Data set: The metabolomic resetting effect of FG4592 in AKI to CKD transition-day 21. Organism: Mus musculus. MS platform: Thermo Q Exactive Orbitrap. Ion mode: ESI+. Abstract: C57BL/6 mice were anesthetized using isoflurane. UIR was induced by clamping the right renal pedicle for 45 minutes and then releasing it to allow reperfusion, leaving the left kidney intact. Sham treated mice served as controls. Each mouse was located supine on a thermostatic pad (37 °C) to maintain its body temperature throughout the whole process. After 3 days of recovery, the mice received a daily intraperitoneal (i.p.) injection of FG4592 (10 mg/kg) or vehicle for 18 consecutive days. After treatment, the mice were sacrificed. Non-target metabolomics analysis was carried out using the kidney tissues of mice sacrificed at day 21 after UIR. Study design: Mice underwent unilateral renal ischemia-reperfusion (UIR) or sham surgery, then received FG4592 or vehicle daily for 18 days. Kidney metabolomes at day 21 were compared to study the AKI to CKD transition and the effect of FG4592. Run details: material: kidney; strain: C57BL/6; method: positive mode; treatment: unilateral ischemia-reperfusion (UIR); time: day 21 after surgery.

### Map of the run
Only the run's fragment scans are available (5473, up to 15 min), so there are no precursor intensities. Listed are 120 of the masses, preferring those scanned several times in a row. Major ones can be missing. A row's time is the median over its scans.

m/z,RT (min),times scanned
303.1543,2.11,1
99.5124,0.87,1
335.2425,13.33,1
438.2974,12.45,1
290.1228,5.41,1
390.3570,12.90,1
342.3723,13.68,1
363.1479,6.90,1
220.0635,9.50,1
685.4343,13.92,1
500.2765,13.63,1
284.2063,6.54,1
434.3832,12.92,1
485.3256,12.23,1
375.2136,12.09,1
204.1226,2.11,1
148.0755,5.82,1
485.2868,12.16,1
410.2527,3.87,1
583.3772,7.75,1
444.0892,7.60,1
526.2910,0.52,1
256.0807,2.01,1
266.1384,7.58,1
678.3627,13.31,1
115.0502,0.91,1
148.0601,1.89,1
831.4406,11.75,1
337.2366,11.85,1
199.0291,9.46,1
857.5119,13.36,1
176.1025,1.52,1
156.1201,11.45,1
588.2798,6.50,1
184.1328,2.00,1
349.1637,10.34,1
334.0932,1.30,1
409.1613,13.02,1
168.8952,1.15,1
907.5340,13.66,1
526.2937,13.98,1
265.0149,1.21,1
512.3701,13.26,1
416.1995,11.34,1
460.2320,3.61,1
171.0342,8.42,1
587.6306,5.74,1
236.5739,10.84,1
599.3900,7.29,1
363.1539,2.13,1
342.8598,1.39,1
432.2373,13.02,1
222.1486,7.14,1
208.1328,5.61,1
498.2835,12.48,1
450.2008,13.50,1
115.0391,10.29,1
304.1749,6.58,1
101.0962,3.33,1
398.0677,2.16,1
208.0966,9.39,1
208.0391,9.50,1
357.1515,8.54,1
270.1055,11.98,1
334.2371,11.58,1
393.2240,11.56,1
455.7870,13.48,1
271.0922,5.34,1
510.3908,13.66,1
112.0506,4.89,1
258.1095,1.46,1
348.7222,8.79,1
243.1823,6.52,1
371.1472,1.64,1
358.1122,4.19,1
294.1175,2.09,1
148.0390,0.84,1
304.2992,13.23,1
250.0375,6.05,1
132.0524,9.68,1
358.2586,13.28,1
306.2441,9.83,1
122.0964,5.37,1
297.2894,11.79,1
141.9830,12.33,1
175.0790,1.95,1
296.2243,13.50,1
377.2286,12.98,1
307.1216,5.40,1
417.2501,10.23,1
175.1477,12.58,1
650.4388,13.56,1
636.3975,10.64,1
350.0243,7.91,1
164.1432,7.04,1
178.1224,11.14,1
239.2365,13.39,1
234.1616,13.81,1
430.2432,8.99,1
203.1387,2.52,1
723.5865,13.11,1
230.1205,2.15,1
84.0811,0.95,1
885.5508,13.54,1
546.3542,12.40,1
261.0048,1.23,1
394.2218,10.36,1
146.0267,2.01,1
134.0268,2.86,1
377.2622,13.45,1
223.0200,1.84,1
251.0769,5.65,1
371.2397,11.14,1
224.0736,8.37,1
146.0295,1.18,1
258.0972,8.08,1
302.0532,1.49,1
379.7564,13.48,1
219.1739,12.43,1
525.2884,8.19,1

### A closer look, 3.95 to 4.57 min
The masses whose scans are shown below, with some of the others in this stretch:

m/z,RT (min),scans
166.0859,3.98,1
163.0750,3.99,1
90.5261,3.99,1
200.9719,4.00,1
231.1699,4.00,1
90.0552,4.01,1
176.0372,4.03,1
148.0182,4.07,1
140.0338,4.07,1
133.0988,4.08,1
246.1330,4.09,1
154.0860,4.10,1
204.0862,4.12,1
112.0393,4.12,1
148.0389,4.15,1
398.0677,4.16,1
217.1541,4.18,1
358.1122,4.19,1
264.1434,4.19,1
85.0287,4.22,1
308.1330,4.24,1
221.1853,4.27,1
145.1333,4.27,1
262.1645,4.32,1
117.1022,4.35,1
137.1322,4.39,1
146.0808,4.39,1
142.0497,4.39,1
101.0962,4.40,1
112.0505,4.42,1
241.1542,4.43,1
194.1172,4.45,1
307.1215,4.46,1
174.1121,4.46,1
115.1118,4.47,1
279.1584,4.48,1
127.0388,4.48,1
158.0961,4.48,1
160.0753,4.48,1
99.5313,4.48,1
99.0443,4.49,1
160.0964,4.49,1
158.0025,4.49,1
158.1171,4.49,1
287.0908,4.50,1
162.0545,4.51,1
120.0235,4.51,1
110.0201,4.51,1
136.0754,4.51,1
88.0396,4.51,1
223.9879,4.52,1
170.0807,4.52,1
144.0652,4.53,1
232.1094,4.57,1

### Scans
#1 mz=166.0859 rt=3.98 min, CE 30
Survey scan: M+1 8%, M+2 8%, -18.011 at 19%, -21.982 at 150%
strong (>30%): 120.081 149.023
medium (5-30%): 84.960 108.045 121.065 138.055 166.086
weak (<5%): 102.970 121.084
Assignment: Likely Phenylalanine, NC(Cc1ccccc1)C(=O)O (C9H11NO2, [M+H]+). Estimated probability 0.85.
Chance of each structure for C9H11NO2 [M+H]+: Phenylalanine, NC(Cc1ccccc1)C(=O)O: 0.85; something else: 0.15
Peaks: m/z 166.086 C9H12NO2+ (precursor); m/z 138.055 C7H8NO2+; m/z 121.065 C8H9O+; m/z 120.081 C8H10N+ phenylalanine immonium; m/z 108.045 C6H6NO+

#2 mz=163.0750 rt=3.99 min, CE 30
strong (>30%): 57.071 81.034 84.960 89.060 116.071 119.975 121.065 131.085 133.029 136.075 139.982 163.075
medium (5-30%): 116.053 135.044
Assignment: Ion formula probably C10H11O2+. The spectrum may be mixed.

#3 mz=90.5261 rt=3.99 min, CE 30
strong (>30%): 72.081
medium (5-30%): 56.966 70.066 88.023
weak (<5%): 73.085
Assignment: No formula scored well. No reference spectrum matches. The spectrum may be mixed.

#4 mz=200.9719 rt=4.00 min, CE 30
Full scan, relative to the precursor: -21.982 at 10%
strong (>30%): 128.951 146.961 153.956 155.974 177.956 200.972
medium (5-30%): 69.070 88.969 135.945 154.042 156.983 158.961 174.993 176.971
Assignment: Likely inorganic or metal-containing ion. Estimated probability 0.80.

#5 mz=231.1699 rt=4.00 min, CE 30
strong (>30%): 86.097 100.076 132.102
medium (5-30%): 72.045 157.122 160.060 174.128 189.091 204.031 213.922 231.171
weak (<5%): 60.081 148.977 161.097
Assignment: [M+H]+ of C11H22N2O3; a weak lead is 2-(5-aminopentanoylamino)-4-methylpentanoic acid, CC(C)CC(NC(=O)CCCCN)C(=O)O or something close to it. Estimated probability 0.68. Likely class: Carboxylic acids and derivatives.
Peaks: m/z 231.171 C11H23N2O3+ (precursor); m/z 157.122 C9H17O2+; m/z 132.102 C6H14NO2+; m/z 100.076 C5H10NO+; m/z 86.097 C5H12N+; m/z 72.045 C3H6NO+; m/z 60.081 C3H10N+

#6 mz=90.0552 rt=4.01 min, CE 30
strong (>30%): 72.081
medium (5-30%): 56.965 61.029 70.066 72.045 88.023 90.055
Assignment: Composition C3H8NO2+; not identified further. Some main peaks are unassigned, so the spectrum may be mixed. The spectrum may be mixed.

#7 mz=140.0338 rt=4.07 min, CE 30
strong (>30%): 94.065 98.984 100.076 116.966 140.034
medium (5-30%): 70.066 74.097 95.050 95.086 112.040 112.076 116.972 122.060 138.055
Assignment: C6H6NO3+; most likely C6H5NO3 as [M+H]+. No structure assigned. Some main peaks are unassigned, so the spectrum may be mixed. The spectrum may be mixed.

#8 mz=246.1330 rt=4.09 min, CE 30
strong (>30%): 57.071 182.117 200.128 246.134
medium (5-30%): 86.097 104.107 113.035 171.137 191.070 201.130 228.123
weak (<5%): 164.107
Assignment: C11H20NO5+; most likely C11H19NO5 as [M+H]+. No structure assigned. Estimated probability 0.86. Likely class: Carboxylic acids and derivatives.
Chance of each structure for C11H19NO5 [M+H]+: CC(C)CC(C(=O)O)N1CC(O)CC1C(=O)O: 0.24; CCC(C)C(C(=O)O)N1CC(O)CC1C(=O)O (in silico): 0.05; something else: 0.71
Peaks: m/z 246.134 C11H20NO5+ (precursor); m/z 228.123 C11H18NO4+; m/z 200.128 C10H18NO3+; m/z 182.117 C10H16NO2+; m/z 171.137 C10H19O2+; m/z 164.107 C10H14NO+; m/z 104.107 C5H14NO+; m/z 86.097 C5H12N+; m/z 57.071 C4H9+

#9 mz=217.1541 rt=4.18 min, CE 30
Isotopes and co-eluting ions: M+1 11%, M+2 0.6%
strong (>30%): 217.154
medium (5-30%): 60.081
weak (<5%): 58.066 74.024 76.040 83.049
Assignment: Composition C10H21N2O3+; not identified further. Estimated probability 1.00. Likely class: Carboxylic acids and derivatives.
Peaks: m/z 217.154 C10H21N2O3+ (precursor); m/z 83.049 C5H7O+; m/z 76.040 C2H6NO2+; m/z 74.024 C2H4NO2+; m/z 60.081 C3H10N+; m/z 58.066 C3H8N+

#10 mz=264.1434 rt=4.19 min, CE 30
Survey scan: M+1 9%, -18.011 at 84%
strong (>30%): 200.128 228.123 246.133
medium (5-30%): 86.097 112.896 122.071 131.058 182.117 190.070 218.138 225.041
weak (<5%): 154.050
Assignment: C11H22NO6+; most likely C11H21NO6 as [M+H]+. No structure assigned. Estimated probability 0.95. Likely class: Carboxylic acids and derivatives.
Chance of each structure for C11H21NO6 [M+H]+: CC(C)CC(NCC(=O)C(O)C(O)CO)C(=O)O: 0.19; CC(C)CC(NCC1(O)OCC(O)C1O)C(=O)O (in silico): 0.06; something else: 0.75
Peaks: m/z 246.133 C11H20NO5+; m/z 228.123 C11H18NO4+; m/z 218.138 C10H20NO4+; m/z 200.128 C10H18NO3+; m/z 182.117 C10H16NO2+; m/z 86.097 C5H12N+

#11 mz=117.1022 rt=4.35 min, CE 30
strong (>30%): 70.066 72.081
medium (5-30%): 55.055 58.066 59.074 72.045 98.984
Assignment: Composition C5H13N2O+; not identified further. Estimated probability 1.00.
Peaks: m/z 72.081 C4H10N+; m/z 72.045 C3H6NO+; m/z 70.066 C4H8N+; m/z 58.066 C3H8N+; m/z 55.055 C4H7+

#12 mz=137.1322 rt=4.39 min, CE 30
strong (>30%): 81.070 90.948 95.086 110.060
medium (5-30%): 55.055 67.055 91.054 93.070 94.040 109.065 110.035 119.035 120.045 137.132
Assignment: Composition C10H17+; not identified further. Estimated probability 1.00.
Peaks: m/z 137.132 C10H17+ (precursor); m/z 95.086 C7H11+; m/z 93.070 C7H9+; m/z 81.070 C6H9+; m/z 67.055 C5H7+; m/z 55.055 C4H7+

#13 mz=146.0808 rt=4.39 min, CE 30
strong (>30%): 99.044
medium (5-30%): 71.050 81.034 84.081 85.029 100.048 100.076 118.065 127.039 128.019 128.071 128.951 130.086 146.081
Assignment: Composition C6H12NO3+; not identified further. Estimated probability 0.98.
Peaks: m/z 146.081 C6H12NO3+ (precursor); m/z 128.071 C6H10NO2+; m/z 100.076 C5H10NO+; m/z 99.044 C5H7O2+; m/z 85.029 C4H5O2+; m/z 84.081 C5H10N+; m/z 81.034 C5H5O+; m/z 71.050 C4H7O+

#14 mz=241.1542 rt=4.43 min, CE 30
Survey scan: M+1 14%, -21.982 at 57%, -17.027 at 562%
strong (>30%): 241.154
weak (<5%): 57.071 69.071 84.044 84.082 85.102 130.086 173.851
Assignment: Composition C12H21N2O3+; not identified further. Estimated probability 0.92. Likely class: Carboxylic acids and derivatives.
Peaks: m/z 241.154 C12H21N2O3+ (precursor); m/z 130.086 C6H12NO2+; m/z 85.102 C6H13+; m/z 84.082 C5H10N+; m/z 84.044 C4H6NO+; m/z 69.071 C5H9+; m/z 57.071 C4H9+

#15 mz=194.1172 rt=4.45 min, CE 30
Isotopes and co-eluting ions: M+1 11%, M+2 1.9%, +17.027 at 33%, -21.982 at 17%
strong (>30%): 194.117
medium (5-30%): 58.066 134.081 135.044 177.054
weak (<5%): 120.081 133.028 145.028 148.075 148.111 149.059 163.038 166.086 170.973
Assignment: Composition C11H16NO2+; not identified further. Estimated probability 0.99.
Peaks: m/z 194.117 C11H16NO2+ (precursor); m/z 166.086 C9H12NO2+; m/z 149.059 C9H9O2+; m/z 148.075 C9H10NO+; m/z 135.044 C8H7O2+; m/z 120.081 C8H10N+; m/z 58.066 C3H8N+

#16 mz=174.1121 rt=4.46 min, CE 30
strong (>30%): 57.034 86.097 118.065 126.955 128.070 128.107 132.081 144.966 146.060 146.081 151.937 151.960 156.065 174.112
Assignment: Composition C8H16NO3+; not identified further. Estimated probability 0.98.
Peaks: m/z 174.112 C8H16NO3+ (precursor); m/z 146.081 C6H12NO3+; m/z 128.107 C7H14NO+; m/z 128.070 C6H10NO2+; m/z 86.097 C5H12N+; m/z 57.034 C3H5O+

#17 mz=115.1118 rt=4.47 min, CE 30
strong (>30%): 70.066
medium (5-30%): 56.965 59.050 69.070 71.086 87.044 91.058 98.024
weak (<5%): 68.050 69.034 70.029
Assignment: By mass alone: 71.086 C5H11+, 70.066 C4H8N+, 69.070 C5H9+, 59.050 C3H7O+. No formula scored well. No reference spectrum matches. The spectrum may be mixed.

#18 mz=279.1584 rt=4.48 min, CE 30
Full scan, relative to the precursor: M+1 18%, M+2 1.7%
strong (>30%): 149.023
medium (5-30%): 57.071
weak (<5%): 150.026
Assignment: [M+H]+ of C16H22O4; a weak lead is Dibutyl phthalate, CCCCOC(=O)c1ccccc1C(=O)OCCCC or something close to it. Estimated probability 0.55.
Peaks: m/z 149.023 C8H5O3+; m/z 57.071 C4H9+

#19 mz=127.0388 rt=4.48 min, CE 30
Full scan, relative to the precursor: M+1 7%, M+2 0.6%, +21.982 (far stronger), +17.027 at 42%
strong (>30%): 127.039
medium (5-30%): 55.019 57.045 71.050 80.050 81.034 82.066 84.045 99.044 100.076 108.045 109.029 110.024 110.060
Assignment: Composition C6H7O3+; not identified further.

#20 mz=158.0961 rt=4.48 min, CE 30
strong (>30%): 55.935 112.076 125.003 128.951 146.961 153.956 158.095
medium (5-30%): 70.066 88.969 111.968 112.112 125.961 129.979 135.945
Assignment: By mass alone: 70.066 C4H8N+. No formula scored well. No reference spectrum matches. The spectrum may be mixed.

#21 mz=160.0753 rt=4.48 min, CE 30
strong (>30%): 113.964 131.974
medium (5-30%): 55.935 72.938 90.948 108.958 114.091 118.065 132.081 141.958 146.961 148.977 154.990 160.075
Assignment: Ion formula probably C10H10NO+. This spectrum alone may not be enough to confirm it. Some main peaks are unassigned, so the spectrum may be mixed. The spectrum may be mixed.

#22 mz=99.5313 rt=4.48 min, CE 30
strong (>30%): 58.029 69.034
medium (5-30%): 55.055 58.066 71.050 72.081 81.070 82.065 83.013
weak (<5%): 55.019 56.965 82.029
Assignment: No formula scored well. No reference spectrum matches. The spectrum may be mixed.

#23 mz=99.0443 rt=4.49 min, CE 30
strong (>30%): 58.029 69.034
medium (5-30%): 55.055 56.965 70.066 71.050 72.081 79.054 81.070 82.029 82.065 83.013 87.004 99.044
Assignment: Ion formula probably C5H7O2+. Possibly formed in the source. The spectrum may be mixed.

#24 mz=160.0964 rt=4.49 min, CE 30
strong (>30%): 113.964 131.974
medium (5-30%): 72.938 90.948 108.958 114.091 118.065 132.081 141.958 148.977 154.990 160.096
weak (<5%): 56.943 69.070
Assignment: Ion formula probably C7H14NO3+. Some main peaks are unassigned, so the spectrum may be mixed. The spectrum may be mixed.

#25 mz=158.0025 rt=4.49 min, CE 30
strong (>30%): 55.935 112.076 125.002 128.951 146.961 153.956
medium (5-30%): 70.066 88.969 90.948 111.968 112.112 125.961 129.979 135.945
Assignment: Reads as iron adduct ion (FeC5H10O2+). Estimated probability 0.97. The spectrum may be mixed.

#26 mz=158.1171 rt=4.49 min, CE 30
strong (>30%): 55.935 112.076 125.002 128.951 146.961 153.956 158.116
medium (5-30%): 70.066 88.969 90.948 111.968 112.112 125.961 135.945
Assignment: C8H16NO2+; most likely C8H15NO2 as [M+H]+. No structure assigned. Some main peaks are unassigned, so the spectrum may be mixed. The spectrum may be mixed.

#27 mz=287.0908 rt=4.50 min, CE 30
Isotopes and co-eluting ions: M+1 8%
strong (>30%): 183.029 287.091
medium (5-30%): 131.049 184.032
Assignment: C16H15O5+; most likely C16H14O5 as [M+H]+. No structure assigned. Estimated probability 0.98.
Peaks: m/z 287.091 C16H15O5+ (precursor); m/z 183.029 C8H7O5+; m/z 131.049 C9H7O+

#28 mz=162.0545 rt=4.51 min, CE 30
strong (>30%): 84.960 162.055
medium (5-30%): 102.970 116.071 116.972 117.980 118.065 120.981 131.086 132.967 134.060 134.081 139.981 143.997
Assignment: Ion formula probably C9H8NO2+. The spectrum may be mixed.

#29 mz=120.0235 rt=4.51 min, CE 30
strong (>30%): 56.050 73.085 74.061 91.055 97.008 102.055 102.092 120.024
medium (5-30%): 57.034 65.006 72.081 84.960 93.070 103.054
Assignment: No formula scored well. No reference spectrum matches. The spectrum may be mixed.

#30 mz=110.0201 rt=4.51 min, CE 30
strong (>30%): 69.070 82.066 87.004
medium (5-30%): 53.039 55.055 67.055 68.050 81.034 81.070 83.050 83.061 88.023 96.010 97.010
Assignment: No formula scored well. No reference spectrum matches. The spectrum may be mixed.

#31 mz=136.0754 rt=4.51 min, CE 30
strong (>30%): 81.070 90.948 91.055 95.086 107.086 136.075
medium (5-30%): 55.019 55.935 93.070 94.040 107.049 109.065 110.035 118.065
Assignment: Composition C8H10NO+; not identified further. Estimated probability 0.99.
Peaks: m/z 136.075 C8H10NO+ (precursor); m/z 118.065 C8H8N+; m/z 109.065 C7H9O+; m/z 107.049 C7H7O+; m/z 93.070 C7H9+; m/z 91.055 C7H7+; m/z 81.070 C6H9+; m/z 55.019 C3H3O+

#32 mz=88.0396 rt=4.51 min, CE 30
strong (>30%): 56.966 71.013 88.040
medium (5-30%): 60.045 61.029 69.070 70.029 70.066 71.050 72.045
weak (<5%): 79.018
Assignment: Ion formula probably C3H6NO2+. This ion alone may not settle the call. Estimated probability 0.54. The spectrum may be mixed.
Peaks: m/z 88.040 C3H6NO2+ (precursor); m/z 71.013 C3H3O2+; m/z 70.029 C3H4NO+; m/z 61.029 C2H5O2+; m/z 60.045 C2H6NO+

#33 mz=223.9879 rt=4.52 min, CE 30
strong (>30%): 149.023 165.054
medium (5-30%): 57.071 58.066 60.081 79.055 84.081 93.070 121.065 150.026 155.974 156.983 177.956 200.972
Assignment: No formula scored well. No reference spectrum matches. The spectrum may be mixed.

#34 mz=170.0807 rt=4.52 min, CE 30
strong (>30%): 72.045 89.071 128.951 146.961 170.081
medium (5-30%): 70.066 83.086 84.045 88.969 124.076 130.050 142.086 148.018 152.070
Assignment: Ion formula probably C8H12NO3+. This ion alone may not settle the call. The spectrum may be mixed.

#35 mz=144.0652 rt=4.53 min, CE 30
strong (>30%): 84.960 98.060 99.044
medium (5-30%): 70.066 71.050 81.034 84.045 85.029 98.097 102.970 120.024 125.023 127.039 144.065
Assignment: Composition C6H10NO3+; not identified further. Estimated probability 0.98.
Peaks: m/z 144.065 C6H10NO3+ (precursor); m/z 127.039 C6H7O3+; m/z 99.044 C5H7O2+; m/z 98.060 C5H8NO+; m/z 85.029 C4H5O2+; m/z 84.045 C4H6NO+; m/z 81.034 C5H5O+; m/z 71.050 C4H7O+; m/z 70.066 C4H8N+

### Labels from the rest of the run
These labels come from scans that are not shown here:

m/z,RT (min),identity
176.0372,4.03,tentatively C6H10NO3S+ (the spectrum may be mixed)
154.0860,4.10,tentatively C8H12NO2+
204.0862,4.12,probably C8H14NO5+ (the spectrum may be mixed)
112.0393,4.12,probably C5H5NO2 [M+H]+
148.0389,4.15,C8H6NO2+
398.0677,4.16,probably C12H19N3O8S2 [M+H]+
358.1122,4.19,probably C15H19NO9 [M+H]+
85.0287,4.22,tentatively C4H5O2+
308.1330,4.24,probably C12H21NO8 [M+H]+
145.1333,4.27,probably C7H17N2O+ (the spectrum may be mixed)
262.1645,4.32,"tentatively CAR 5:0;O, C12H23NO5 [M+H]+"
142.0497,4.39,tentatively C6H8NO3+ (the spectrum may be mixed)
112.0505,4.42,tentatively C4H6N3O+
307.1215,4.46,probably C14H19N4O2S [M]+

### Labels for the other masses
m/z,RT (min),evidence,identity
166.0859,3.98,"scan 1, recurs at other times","likely Phenylalanine, C9H11NO2 [M+H]+ (perhaps background, or a peak's tail)"
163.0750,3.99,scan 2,tentatively C10H11O2+ (the spectrum may be mixed)
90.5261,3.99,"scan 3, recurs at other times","not assigned (perhaps background, or a peak's tail)"
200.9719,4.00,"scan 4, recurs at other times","probably an inorganic or metal-containing ion (perhaps background, or a peak's tail)"
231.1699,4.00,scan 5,"tentatively 2-(5-aminopentanoylamino)-4-methylpentanoic acid or an isomer, C11H22N2O3 [M+H]+"
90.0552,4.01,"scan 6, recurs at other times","probably C3H8NO2+ (the spectrum may be mixed) (perhaps background, or a peak's tail)"
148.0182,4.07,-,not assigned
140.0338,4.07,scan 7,probably C6H5NO3 [M+H]+ (the spectrum may be mixed)
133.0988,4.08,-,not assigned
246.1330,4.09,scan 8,probably C11H19NO5 [M+H]+
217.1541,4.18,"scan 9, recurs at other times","C10H21N2O3+ (perhaps background, or a peak's tail)"
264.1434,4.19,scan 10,probably C11H21NO6 [M+H]+
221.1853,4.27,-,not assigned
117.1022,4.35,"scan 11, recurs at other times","C5H13N2O+ (perhaps background, or a peak's tail)"
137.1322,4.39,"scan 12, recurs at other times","C10H17+ (perhaps background, or a peak's tail)"
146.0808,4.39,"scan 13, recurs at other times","C6H12NO3+ (perhaps background, or a peak's tail)"
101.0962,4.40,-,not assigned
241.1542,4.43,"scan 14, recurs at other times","C12H21N2O3+ (perhaps background, or a peak's tail)"
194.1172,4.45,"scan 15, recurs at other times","C11H16NO2+ (perhaps background, or a peak's tail)"
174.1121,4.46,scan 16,C8H16NO3+
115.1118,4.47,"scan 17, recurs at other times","not assigned (perhaps background, or a peak's tail)"
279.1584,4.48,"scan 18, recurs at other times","tentatively Dibutyl phthalate or an isomer, C16H22O4 [M+H]+, usually a lab contaminant (perhaps background, or a peak's tail)"
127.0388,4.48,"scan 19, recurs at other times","probably C6H7O3+ (perhaps background, or a peak's tail)"
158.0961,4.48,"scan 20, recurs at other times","not assigned (perhaps background, or a peak's tail)"
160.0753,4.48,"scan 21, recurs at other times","tentatively C10H10NO+ (the spectrum may be mixed) (perhaps background, or a peak's tail)"
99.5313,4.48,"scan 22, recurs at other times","not assigned (perhaps background, or a peak's tail)"
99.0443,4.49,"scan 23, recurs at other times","tentatively C5H7O2+ (the spectrum may be mixed) (perhaps background, or a peak's tail)"
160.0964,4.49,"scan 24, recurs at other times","tentatively C7H14NO3+ (the spectrum may be mixed) (perhaps background, or a peak's tail)"
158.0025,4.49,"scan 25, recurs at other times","probably an iron adduct ion (perhaps background, or a peak's tail)"
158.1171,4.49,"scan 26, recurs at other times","probably C8H15NO2 [M+H]+ (the spectrum may be mixed) (perhaps background, or a peak's tail)"
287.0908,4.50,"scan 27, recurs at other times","probably C16H14O5 [M+H]+ (perhaps background, or a peak's tail)"
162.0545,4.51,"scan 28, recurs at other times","tentatively C9H8NO2+ (the spectrum may be mixed) (perhaps background, or a peak's tail)"
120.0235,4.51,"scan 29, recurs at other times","not assigned (perhaps background, or a peak's tail)"
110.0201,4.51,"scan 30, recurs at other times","not assigned (perhaps background, or a peak's tail)"
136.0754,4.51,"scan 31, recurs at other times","C8H10NO+ (perhaps background, or a peak's tail)"
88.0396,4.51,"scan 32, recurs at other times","tentatively C3H6NO2+ (the spectrum may be mixed) (perhaps background, or a peak's tail)"
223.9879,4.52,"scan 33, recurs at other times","not assigned (perhaps background, or a peak's tail)"
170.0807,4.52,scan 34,tentatively C8H12NO3+ (the spectrum may be mixed)
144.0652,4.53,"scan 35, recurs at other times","C6H10NO3+ (perhaps background, or a peak's tail)"
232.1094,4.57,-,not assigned